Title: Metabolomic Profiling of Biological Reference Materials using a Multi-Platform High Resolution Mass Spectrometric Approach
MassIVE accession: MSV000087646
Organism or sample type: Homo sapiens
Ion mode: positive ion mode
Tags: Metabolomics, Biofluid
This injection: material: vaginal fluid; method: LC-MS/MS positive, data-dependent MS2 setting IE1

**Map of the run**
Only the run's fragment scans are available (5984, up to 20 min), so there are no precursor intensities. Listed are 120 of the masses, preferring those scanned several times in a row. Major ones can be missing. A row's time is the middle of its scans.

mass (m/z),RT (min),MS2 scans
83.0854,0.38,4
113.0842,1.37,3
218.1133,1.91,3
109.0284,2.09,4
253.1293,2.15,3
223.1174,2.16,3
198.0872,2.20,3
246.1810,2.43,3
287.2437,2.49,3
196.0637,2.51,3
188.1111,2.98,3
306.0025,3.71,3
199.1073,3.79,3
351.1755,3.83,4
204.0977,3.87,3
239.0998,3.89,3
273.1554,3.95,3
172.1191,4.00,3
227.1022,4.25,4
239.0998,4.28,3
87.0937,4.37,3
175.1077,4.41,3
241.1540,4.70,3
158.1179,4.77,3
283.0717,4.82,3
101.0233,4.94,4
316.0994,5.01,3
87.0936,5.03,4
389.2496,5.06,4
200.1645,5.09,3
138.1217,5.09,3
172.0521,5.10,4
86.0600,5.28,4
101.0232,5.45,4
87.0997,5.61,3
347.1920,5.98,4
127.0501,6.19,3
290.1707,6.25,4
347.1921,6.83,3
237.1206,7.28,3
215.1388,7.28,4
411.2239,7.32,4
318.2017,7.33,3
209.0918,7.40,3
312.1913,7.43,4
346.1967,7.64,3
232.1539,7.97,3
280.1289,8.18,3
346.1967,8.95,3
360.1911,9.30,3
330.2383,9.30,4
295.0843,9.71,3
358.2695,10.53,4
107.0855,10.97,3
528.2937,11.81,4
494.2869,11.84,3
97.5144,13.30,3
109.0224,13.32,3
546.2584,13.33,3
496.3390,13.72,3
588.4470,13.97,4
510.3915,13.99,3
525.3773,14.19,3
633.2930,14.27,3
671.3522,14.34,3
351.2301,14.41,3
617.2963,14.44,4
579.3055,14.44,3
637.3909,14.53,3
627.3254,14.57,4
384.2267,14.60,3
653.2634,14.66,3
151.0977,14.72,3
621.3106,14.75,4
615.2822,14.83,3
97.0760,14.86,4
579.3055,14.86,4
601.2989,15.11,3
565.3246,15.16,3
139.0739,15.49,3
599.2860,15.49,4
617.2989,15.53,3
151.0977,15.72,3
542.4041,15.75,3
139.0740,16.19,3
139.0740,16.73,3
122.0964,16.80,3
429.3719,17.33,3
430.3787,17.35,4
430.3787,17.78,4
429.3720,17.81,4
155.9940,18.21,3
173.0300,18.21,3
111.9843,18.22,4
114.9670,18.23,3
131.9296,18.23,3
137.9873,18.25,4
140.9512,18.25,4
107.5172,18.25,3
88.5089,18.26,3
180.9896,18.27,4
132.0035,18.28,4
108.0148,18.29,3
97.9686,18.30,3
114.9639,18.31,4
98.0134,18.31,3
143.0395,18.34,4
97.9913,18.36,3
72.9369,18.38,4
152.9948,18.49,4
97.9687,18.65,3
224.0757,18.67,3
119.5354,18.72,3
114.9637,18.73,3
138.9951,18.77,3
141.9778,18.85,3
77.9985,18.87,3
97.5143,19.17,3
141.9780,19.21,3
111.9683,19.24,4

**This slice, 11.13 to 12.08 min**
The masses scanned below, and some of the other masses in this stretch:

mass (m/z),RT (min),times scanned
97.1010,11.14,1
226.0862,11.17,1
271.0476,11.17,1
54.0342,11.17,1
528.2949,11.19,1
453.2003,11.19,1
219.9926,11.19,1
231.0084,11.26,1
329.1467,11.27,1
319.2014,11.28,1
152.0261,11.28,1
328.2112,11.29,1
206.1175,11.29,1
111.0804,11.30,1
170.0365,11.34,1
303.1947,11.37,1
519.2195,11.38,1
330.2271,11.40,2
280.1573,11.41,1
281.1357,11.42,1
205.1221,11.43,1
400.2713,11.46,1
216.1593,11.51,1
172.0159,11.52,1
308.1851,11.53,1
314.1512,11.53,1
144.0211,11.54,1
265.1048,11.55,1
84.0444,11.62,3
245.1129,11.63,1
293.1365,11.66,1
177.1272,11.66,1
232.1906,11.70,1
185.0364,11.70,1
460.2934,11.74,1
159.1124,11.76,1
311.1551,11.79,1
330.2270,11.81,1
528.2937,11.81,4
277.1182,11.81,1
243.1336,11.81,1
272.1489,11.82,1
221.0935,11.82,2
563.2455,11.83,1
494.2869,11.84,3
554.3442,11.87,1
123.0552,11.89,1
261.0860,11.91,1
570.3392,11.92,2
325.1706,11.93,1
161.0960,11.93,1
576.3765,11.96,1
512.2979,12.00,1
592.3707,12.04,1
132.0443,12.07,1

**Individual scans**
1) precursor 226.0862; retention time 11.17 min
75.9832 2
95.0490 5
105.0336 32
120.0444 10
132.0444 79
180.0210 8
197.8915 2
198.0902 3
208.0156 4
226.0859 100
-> C14H12NO2+; most likely C14H11NO2 as [M+H]+. No structure assigned.
Peaks:
- 95.0490: C6H7O+
- 105.0336: C7H5O+
- 120.0444: C7H6NO+
- 132.0444: C8H6NO+
- 226.0859: C14H12NO2+ precursor

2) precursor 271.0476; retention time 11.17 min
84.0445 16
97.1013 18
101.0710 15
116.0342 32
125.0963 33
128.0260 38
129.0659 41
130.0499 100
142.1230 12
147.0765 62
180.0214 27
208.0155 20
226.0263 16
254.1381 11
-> Best ion formula, uncertain: C11H12ClN2O4+.
Peaks:
- 84.0445: C4H6NO+
- 101.0710: C4H9N2O+
- 116.0342: C4H6NO3+
- 128.0260: C6H7ClN+
- 129.0659: C5H9N2O2+
- 130.0499: C5H8NO3+
- 180.0214: C9H7ClNO+
- 208.0155: C10H7ClNO2+
- 226.0263: C10H9ClNO3+

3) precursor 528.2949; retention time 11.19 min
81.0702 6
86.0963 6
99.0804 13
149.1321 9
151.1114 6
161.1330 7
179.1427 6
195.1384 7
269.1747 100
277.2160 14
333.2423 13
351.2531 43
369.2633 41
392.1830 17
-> Best ion formula, uncertain: C23H47NO10P+.
Peaks:
- 81.0702: C6H9+
- 86.0963: C5H12N+
- 99.0804: C6H11O+
- 149.1321: C11H17+
- 151.1114: C10H15O+
- 161.1330: C12H17+
- 179.1427: C12H19O+
- 195.1384: C12H19O2+
- 269.1747: C15H25O4+
- 277.2160: C18H29O2+
- 333.2423: C21H33O3+
- 351.2531: C21H35O4+
- 369.2633: C21H37O5+

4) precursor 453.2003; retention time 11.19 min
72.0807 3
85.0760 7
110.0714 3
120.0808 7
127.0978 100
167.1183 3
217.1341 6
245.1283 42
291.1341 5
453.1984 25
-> Low-mass fragments fit 127.0978 C5H11N4+, 120.0808 C8H10N+, 85.0760 C4H9N2+. Ranked ion formulas (unconfirmed): C17H33N4O8S+, score 0.14.

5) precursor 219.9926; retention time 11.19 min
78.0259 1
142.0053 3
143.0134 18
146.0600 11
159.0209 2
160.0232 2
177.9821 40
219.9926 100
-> C8H8Cl2NO2+; most likely C8H7Cl2NO2 as [M+H]+. No structure assigned.
Peaks:
- 142.0053: C6H5ClNO+
- 143.0134: C6H6ClNO+•
- 159.0209: C7H8ClO2+
- 177.9821: C6H6Cl2NO+
- 219.9926: C8H8Cl2NO2+ precursor
Candidates for C8H7Cl2NO2 [M+H]+, with the chance of each:
- N-(3,5-dichloro-4-hydroxyphenyl)acetamide, CC(=O)Nc1cc(Cl)c(O)c(Cl)c1: 46%
- N-(2,5-dichloro-4-hydroxyphenyl)acetamide, CC(=O)Nc1cc(Cl)c(O)cc1Cl: 3%
- other: 51%

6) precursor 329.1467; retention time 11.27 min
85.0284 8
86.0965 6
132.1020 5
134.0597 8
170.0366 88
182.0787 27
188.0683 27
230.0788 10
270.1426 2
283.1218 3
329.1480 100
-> Composition C16H22N2NaO4+; not identified further. Another ion of the same compound would help confirm this.
Peaks:
- 85.0284: C4H5O2+
- 86.0965: C5H12N+
- 132.1020: C6H14NO2+
- 134.0597: C8H8NO+
- 170.0366: C11H6O2+•
- 182.0787: C7H13NNaO3+
- 188.0683: C9H11NNaO2+
- 230.0788: C11H13NNaO3+
- 329.1480: C16H22N2NaO4+ precursor

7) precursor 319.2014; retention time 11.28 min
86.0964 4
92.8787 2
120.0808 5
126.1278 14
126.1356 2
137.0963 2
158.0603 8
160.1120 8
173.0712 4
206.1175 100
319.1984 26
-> C18H27N2O3+; most likely C18H26N2O3 as [M+H]+. No structure assigned.
Peaks:
- 86.0964: C5H12N+
- 120.0808: C8H10N+
- 126.1278: C8H16N+
- 158.0603: C10H8NO+
- 160.1120: C11H14N+
- 173.0712: C10H9N2O+
- 206.1175: C12H16NO2+
- 319.1984: C18H27N2O3+ precursor
Candidates for C18H26N2O3 [M+H]+, with the chance of each:
- CC(C)CC1NC(C)(C)N(C(Cc2ccccc2)C(=O)O)C1=O (in silico): 10%
- other: 90%

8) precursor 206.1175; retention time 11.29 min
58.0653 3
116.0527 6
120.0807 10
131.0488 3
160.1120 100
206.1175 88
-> Composition C12H16NO2+; not identified further.
Peaks:
- 120.0807: C8H10N+
- 160.1120: C11H14N+
- 206.1175: C12H16NO2+ precursor

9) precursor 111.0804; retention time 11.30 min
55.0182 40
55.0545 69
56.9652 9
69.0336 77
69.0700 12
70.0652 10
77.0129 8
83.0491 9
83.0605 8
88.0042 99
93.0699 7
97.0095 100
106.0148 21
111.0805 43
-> Mass differences fit C2H2O to 69.0700, C3H6 to 69.0336, C4H8 to 55.0182. Low-mass fragments fit 93.0699 C7H9+, 83.0605 C4H7N2+, 83.0491 C5H7O+, 70.0652 C4H8N+, 69.0700 C5H9+, 69.0336 C4H5O+, 55.0545 C4H7+, 55.0182 C3H3O+.

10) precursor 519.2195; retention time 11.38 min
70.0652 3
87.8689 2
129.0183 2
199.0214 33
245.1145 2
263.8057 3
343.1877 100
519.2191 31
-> Best ion formula, uncertain: C25H36NaO10+.
Peaks:
- 199.0214: C6H8NaO6+
- 343.1877: C19H28NaO4+
- 519.2191: C25H36NaO10+ precursor

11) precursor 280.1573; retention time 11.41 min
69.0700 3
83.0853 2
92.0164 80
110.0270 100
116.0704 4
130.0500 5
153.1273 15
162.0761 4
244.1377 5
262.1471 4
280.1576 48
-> Level 4: C12H25NO4S | [M+H]+.
Peaks:
- 92.0164: C2H6NOS+
- 110.0270: C2H8NO2S+
- 116.0704: C5H10NO2+
- 130.0500: C5H8NO3+
- 153.1273: C10H17O+
- 280.1576: C12H26NO4S+ precursor

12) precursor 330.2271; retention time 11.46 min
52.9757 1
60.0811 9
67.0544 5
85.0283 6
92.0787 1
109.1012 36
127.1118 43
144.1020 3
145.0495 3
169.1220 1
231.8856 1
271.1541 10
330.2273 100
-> C17H32NO5+; most likely C17H31NO5 as [M+H]+. No structure assigned.
Peaks:
- 60.0811: C3H10N+
- 67.0544: C5H7+
- 85.0283: C4H5O2+
- 109.1012: C8H13+
- 127.1118: C8H15O+
- 144.1020: C7H14NO2+
- 145.0495: C6H9O4+
- 271.1541: C14H23O5+
- 330.2273: C17H32NO5+ precursor

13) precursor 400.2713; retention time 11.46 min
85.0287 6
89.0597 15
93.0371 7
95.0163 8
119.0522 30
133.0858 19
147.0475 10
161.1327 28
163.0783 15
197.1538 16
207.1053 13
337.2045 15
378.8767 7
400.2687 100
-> Low-mass fragments fit 161.1327 C12H17+, 133.0858 C6H13O3+, 89.0597 C4H9O2+, 85.0287 C4H5O2+. Commonly read as 133.0858 (polyethylene glycol unit), 89.0597 (polyethylene glycol unit), though other structures fit.

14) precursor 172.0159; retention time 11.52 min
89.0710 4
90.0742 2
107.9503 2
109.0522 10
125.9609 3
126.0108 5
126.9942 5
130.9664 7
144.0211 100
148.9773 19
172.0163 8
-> C7H7ClNO2+; most likely C7H6ClNO2 as [M+H]+. No structure assigned. Class: Benzene and substituted derivatives.
Peaks:
- 126.0108: C6H5ClN+
- 126.9942: C6H4ClO+
- 144.0211: C6H7ClNO+
- 172.0163: C7H7ClNO2+ precursor
Candidates for C7H6ClNO2 [M+H]+, with the chance of each:
- (2-amino-4-chlorophenyl) formate, Nc1cc(Cl)ccc1OC=O: 7%
- N-(5-chloro-2-hydroxyphenyl)formamide, O=CNc1cc(Cl)ccc1O (in silico): 3%
- other: 90%

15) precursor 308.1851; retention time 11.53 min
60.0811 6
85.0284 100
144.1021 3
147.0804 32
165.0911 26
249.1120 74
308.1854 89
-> Composition C17H26NO4+; not identified further.
Peaks:
- 60.0811: C3H10N+
- 85.0284: C4H5O2+
- 147.0804: C10H11O+
- 165.0911: C10H13O2+
- 249.1120: C14H17O4+
- 308.1854: C17H26NO4+ precursor

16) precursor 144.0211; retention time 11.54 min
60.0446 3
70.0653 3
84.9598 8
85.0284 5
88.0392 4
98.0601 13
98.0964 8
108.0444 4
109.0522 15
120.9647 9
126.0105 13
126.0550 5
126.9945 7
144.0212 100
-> C6H7ClNO+; most likely C6H6ClNO as [M+H]+. No structure assigned.

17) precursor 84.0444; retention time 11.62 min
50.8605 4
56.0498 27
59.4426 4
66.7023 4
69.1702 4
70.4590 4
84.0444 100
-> C4H6NO+; most likely C4H5NO as [M+H]+. No structure assigned. A better scan would help confirm this.
Peaks:
- 56.0498: C3H6N+
- 84.0444: C4H6NO+ precursor
Candidates for C4H5NO [M+H]+, with the chance of each:
- 3-methylideneazetidin-2-one, C=C1CNC1=O: 6%
- allyl isocyanate, C=CCN=C=O: 3%
- 3-ethenylaziridin-2-one, C=CC1NC1=O: 3%
- other: 88%

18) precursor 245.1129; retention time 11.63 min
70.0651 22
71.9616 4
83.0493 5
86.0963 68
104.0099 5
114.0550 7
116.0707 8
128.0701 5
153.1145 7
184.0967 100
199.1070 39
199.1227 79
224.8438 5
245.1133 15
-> C10H17N2O5+; most likely C10H16N2O5 as [M+H]+. No structure assigned.
Peaks:
- 70.0651: C4H8N+
- 83.0493: C5H7O+
- 86.0963: C5H12N+
- 114.0550: C5H8NO2+
- 116.0707: C5H10NO2+
- 128.0701: C6H10NO2+
- 184.0967: C9H14NO3+
- 199.1070: C9H15N2O3+
- 245.1133: C10H17N2O5+ precursor

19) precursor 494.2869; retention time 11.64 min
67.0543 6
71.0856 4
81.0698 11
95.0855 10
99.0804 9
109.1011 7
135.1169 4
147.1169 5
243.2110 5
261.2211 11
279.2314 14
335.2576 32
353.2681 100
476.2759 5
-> Composition C23H45NO8P+; not identified further. Class: Glycerophospholipids.
Peaks:
- 67.0543: C5H7+
- 71.0856: C5H11+
- 81.0698: C6H9+
- 95.0855: C7H11+
- 99.0804: C6H11O+
- 109.1011: C8H13+
- 147.1169: C11H15+
- 243.2110: C18H27+
- 261.2211: C18H29O+
- 279.2314: C18H31O2+
- 335.2576: C21H35O3+
- 353.2681: C21H37O4+
- 476.2759: C23H43NO7P+

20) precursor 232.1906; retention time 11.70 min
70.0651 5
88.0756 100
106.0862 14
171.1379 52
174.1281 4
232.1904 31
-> C12H26NO3+; most likely C12H25NO3 as [M+H]+. No structure assigned.
Peaks:
- 70.0651: C4H8N+
- 88.0756: C4H10NO+
- 106.0862: C4H12NO2+
- 171.1379: C10H19O2+
- 232.1904: C12H26NO3+ precursor
Candidates for C12H25NO3 [M+H]+, with the chance of each:
- N,N-bis(2-hydroxyethyl)octanamide, CCCCCCCC(=O)N(CCO)CCO: 41%
- 2-(2-hydroxyethylamino)ethyl octanoate, CCCCCCCC(=O)OCCNCCO: 20%
- other: 39%

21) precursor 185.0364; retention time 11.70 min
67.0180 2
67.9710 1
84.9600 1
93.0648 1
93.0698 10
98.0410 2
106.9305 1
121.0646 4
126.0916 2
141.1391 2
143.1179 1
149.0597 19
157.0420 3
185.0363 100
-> C9H10ClO2+; most likely C9H9ClO2 as [M+H]+. No structure assigned.
Peaks:
- 67.0180: C4H3O+
- 93.0698: C7H9+
- 121.0646: C8H9O+
- 149.0597: C9H9O2+
- 157.0420: C8H10ClO+
- 185.0363: C9H10ClO2+ precursor
Candidates for C9H9ClO2 [M+H]+, with the chance of each:
- 6-(chloromethyl)-2,3-dihydro-1,4-benzodioxine, ClCc1ccc2c(c1)OCCO2: 34%
- 4-(1-chloroprop-2-enyl)benzene-1,2-diol, C=CC(Cl)c1ccc(O)c(O)c1: 9%
- 3-chloro-2-ethyl-5-methylcyclohexa-2,5-diene-1,4-dione, CCC1=C(Cl)C(=O)C(C)=CC1=O: 6%
- other: 51%

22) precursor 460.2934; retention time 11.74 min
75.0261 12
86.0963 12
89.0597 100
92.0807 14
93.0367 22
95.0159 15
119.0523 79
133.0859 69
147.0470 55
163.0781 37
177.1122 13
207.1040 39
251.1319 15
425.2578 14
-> Mass differences fit H2O + NH3 to 425.2578. Low-mass fragments fit 133.0859 C6H13O3+, 89.0597 C4H9O2+, 86.0963 C5H12N+. Commonly read as 133.0859 (polyethylene glycol unit), 89.0597 (polyethylene glycol unit), though other structures fit.

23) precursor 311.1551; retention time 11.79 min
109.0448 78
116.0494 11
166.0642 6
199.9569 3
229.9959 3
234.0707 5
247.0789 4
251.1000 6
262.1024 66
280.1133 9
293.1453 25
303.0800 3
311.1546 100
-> N-desmethyl-citalopram, CNCCCC1(c2ccc(F)cc2)OCc2cc(C#N)ccc21; C19H19FN2O, [M+H]+. No standard was run. Class: Benzene and substituted derivatives.
Peaks:
- 109.0448: C7H6F+ fluorobenzyl
- 116.0494: C8H6N+
- 166.0642: C12H8N+
- 234.0707: C16H9FN+
- 262.1024: C18H13FN+
- 280.1133: C18H15FNO+
- 293.1453: C19H18FN2+
- 311.1546: C19H20FN2O+ precursor
Candidates for C19H19FN2O [M+H]+, with the chance of each:
- N-desmethyl-citalopram, CNCCCC1(c2ccc(F)cc2)OCc2cc(C#N)ccc21: 95%
- other: 5%

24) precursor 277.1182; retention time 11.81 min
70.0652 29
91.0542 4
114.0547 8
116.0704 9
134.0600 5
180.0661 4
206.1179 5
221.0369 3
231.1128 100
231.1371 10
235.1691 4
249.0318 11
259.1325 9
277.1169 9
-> C14H17N2O4+; most likely C14H16N2O4 as [M+H]+. No structure assigned.
Peaks:
- 70.0652: C4H8N+
- 114.0547: C5H8NO2+
- 116.0704: C5H10NO2+
- 134.0600: C8H8NO+
- 180.0661: C9H10NO3+
- 206.1179: C12H16NO2+
- 231.1128: C13H15N2O2+
- 277.1169: C14H17N2O4+ precursor

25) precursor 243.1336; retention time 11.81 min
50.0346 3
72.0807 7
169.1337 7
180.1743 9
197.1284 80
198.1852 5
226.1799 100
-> C11H19N2O4+; most likely C11H18N2O4 as [M+H]+. No structure assigned. Much of the strong signal is not assigned to this ion.

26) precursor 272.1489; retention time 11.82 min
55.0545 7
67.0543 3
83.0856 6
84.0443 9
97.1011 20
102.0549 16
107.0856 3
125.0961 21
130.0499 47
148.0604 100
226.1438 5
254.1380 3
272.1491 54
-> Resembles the [M+H-H2O]+ spectrum of 3-hydroxylauroyl glutamic acid (CCCCCCCCCC(O)CC(=O)NC(CCC(=O)O)C(=O)O, m/z 328.2118); the precursor differs by -C4H8. That gives C13H22NO5+. Treat the relationship as a lead only.
Peaks:
- 55.0545: C4H7+
- 67.0543: C5H7+
- 83.0856: C6H11+
- 84.0443: C4H6NO+
- 97.1011: C7H13+
- 102.0549: C4H8NO2+
- 107.0856: C8H11+
- 125.0961: C8H13O+
- 130.0499: C5H8NO3+
- 148.0604: C5H10NO4+
- 226.1438: C12H20NO3+
- 254.1380: C13H20NO4+
- 272.1491: C13H22NO5+ precursor

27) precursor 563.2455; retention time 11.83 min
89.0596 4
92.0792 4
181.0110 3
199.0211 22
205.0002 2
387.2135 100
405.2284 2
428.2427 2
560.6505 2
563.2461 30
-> C27H40NaO11+; most likely C27H40O11 as [M+Na]+. No structure assigned.
Peaks:
- 89.0596: C4H9O2+
- 199.0211: C6H8NaO6+
- 387.2135: C21H32NaO5+
- 563.2461: C27H40NaO11+ precursor
Candidates for C27H40O11 [M+Na]+, with the chance of each:
- Tetrahydroaldosterone-3-glucuronide, CC12CCC(OC3OC(C(=O)O)C(O)C(O)C3O)CC1CCC1C2C2CC3(C(O)O2)C(C(=O)CO)CCC13: 16%
- CC12CCC(O)CC1CCC1C2C(=O)CC2(C)C1CCC2(O)C(=O)COC1OC(C(=O)O)C(O)C(O)C1O: 12%
- other: 72%

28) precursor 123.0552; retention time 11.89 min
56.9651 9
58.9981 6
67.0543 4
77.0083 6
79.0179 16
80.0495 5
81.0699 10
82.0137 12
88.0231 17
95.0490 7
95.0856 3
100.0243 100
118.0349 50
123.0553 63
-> Best ion formula, uncertain: C6H7N2O+. Much of the strong signal is not assigned to this ion.

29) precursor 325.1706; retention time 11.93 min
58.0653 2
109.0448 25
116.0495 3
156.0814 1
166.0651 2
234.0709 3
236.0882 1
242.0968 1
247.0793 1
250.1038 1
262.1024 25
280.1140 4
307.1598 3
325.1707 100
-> Level 2: Citalopram | C20H21FN2O | [M+H]+ | CN(C)CCCC1(c2ccc(F)cc2)OCc2cc(C#N)ccc21.
Peaks:
- 58.0653: C3H8N+ dimethyliminium
- 109.0448: C7H6F+ fluorobenzyl
- 116.0495: C8H6N+
- 166.0651: C12H8N+
- 242.0968: C15H13FNO+
- 262.1024: C18H13FN+
- 280.1140: C18H15FNO+
- 307.1598: C20H20FN2+
- 325.1707: C20H22FN2O+ precursor

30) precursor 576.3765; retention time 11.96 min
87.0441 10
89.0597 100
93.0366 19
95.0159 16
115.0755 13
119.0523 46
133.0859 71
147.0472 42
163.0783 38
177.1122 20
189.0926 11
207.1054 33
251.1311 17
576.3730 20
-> Low-mass fragments fit 133.0859 C6H13O3+, 115.0755 C6H11O2+, 89.0597 C4H9O2+, 87.0441 C4H7O2+. Commonly read as 133.0859 (polyethylene glycol unit), 89.0597 (polyethylene glycol unit), though other structures fit.

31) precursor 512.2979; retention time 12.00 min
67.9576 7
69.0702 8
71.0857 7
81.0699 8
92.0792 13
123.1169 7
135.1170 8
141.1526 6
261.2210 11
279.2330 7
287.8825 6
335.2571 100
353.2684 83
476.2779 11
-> A weak lead: LPE 18:1;O2, C23H46NO9P, [M+H]+.
Peaks:
- 69.0702: C5H9+
- 71.0857: C5H11+
- 81.0699: C6H9+
- 123.1169: C9H15+
- 135.1170: C10H15+
- 261.2210: C18H29O+
- 335.2571: C21H35O3+
- 353.2684: C21H37O4+
- 476.2779: C23H43NO7P+

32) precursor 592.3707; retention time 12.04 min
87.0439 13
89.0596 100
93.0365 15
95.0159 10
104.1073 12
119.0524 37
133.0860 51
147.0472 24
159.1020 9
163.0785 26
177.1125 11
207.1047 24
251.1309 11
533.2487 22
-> Low-mass fragments fit 159.1020 C8H15O3+, 133.0860 C6H13O3+, 104.1073 C5H14NO+, 89.0596 C4H9O2+, 87.0439 C4H7O2+. Commonly read as 133.0860 (polyethylene glycol unit), 89.0596 (polyethylene glycol unit), though other structures fit.

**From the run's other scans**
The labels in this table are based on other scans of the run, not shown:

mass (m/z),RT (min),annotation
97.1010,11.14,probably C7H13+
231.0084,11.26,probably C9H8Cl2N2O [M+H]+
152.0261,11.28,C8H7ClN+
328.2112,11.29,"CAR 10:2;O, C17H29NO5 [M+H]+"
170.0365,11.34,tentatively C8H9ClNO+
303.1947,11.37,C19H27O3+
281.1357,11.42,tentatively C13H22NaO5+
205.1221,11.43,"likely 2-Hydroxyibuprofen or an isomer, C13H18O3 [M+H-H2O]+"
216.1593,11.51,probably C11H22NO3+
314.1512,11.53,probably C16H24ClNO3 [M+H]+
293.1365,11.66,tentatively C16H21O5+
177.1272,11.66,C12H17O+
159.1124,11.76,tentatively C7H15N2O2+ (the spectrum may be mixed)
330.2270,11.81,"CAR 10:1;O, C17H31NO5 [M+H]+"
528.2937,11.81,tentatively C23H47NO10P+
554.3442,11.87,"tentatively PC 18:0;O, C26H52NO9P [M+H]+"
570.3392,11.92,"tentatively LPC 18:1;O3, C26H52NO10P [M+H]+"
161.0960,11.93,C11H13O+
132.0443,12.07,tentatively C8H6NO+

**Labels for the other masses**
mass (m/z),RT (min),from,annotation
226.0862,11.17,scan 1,probably C14H11NO2 [M+H]+
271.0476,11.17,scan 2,tentatively C11H12ClN2O4+
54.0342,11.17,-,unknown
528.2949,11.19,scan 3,tentatively C23H47NO10P+
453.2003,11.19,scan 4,unknown
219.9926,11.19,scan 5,probably C8H7Cl2NO2 [M+H]+
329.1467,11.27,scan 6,probably C16H22N2NaO4+
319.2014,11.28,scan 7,probably C18H26N2O3 [M+H]+
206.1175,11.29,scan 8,C12H16NO2+
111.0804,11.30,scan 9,unknown
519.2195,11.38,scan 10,tentatively C25H36NaO10+
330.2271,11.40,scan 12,probably C17H31NO5 [M+H]+
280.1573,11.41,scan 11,probably C12H25NO4S [M+H]+
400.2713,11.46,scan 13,unknown
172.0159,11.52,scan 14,probably C7H6ClNO2 [M+H]+
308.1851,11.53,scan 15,C17H26NO4+
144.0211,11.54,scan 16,probably C6H6ClNO [M+H]+
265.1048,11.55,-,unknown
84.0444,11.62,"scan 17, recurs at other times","probably C4H5NO [M+H]+ (perhaps background, or a peak's tail)"
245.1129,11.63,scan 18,probably C10H16N2O5 [M+H]+
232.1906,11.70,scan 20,probably C12H25NO3 [M+H]+
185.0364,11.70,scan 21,probably C9H9ClO2 [M+H]+
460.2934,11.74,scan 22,unknown
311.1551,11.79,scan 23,"N-desmethyl-citalopram, C19H19FN2O [M+H]+"
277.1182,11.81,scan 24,probably C14H16N2O4 [M+H]+
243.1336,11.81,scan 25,probably C11H18N2O4 [M+H]+ (the spectrum may be mixed)
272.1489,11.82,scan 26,C13H22NO5+
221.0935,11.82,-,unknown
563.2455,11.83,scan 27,probably C27H40O11 [M+Na]+
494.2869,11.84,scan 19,C23H45NO8P+
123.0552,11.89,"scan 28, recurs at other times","tentatively C6H7N2O+ (the spectrum may be mixed) (perhaps background, or a peak's tail)"
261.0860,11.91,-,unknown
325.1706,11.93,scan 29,"putatively Citalopram, C20H21FN2O [M+H]+"
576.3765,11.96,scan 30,unknown
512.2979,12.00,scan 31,"tentatively LPE 18:1;O2, C23H46NO9P [M+H]+"
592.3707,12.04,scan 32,unknown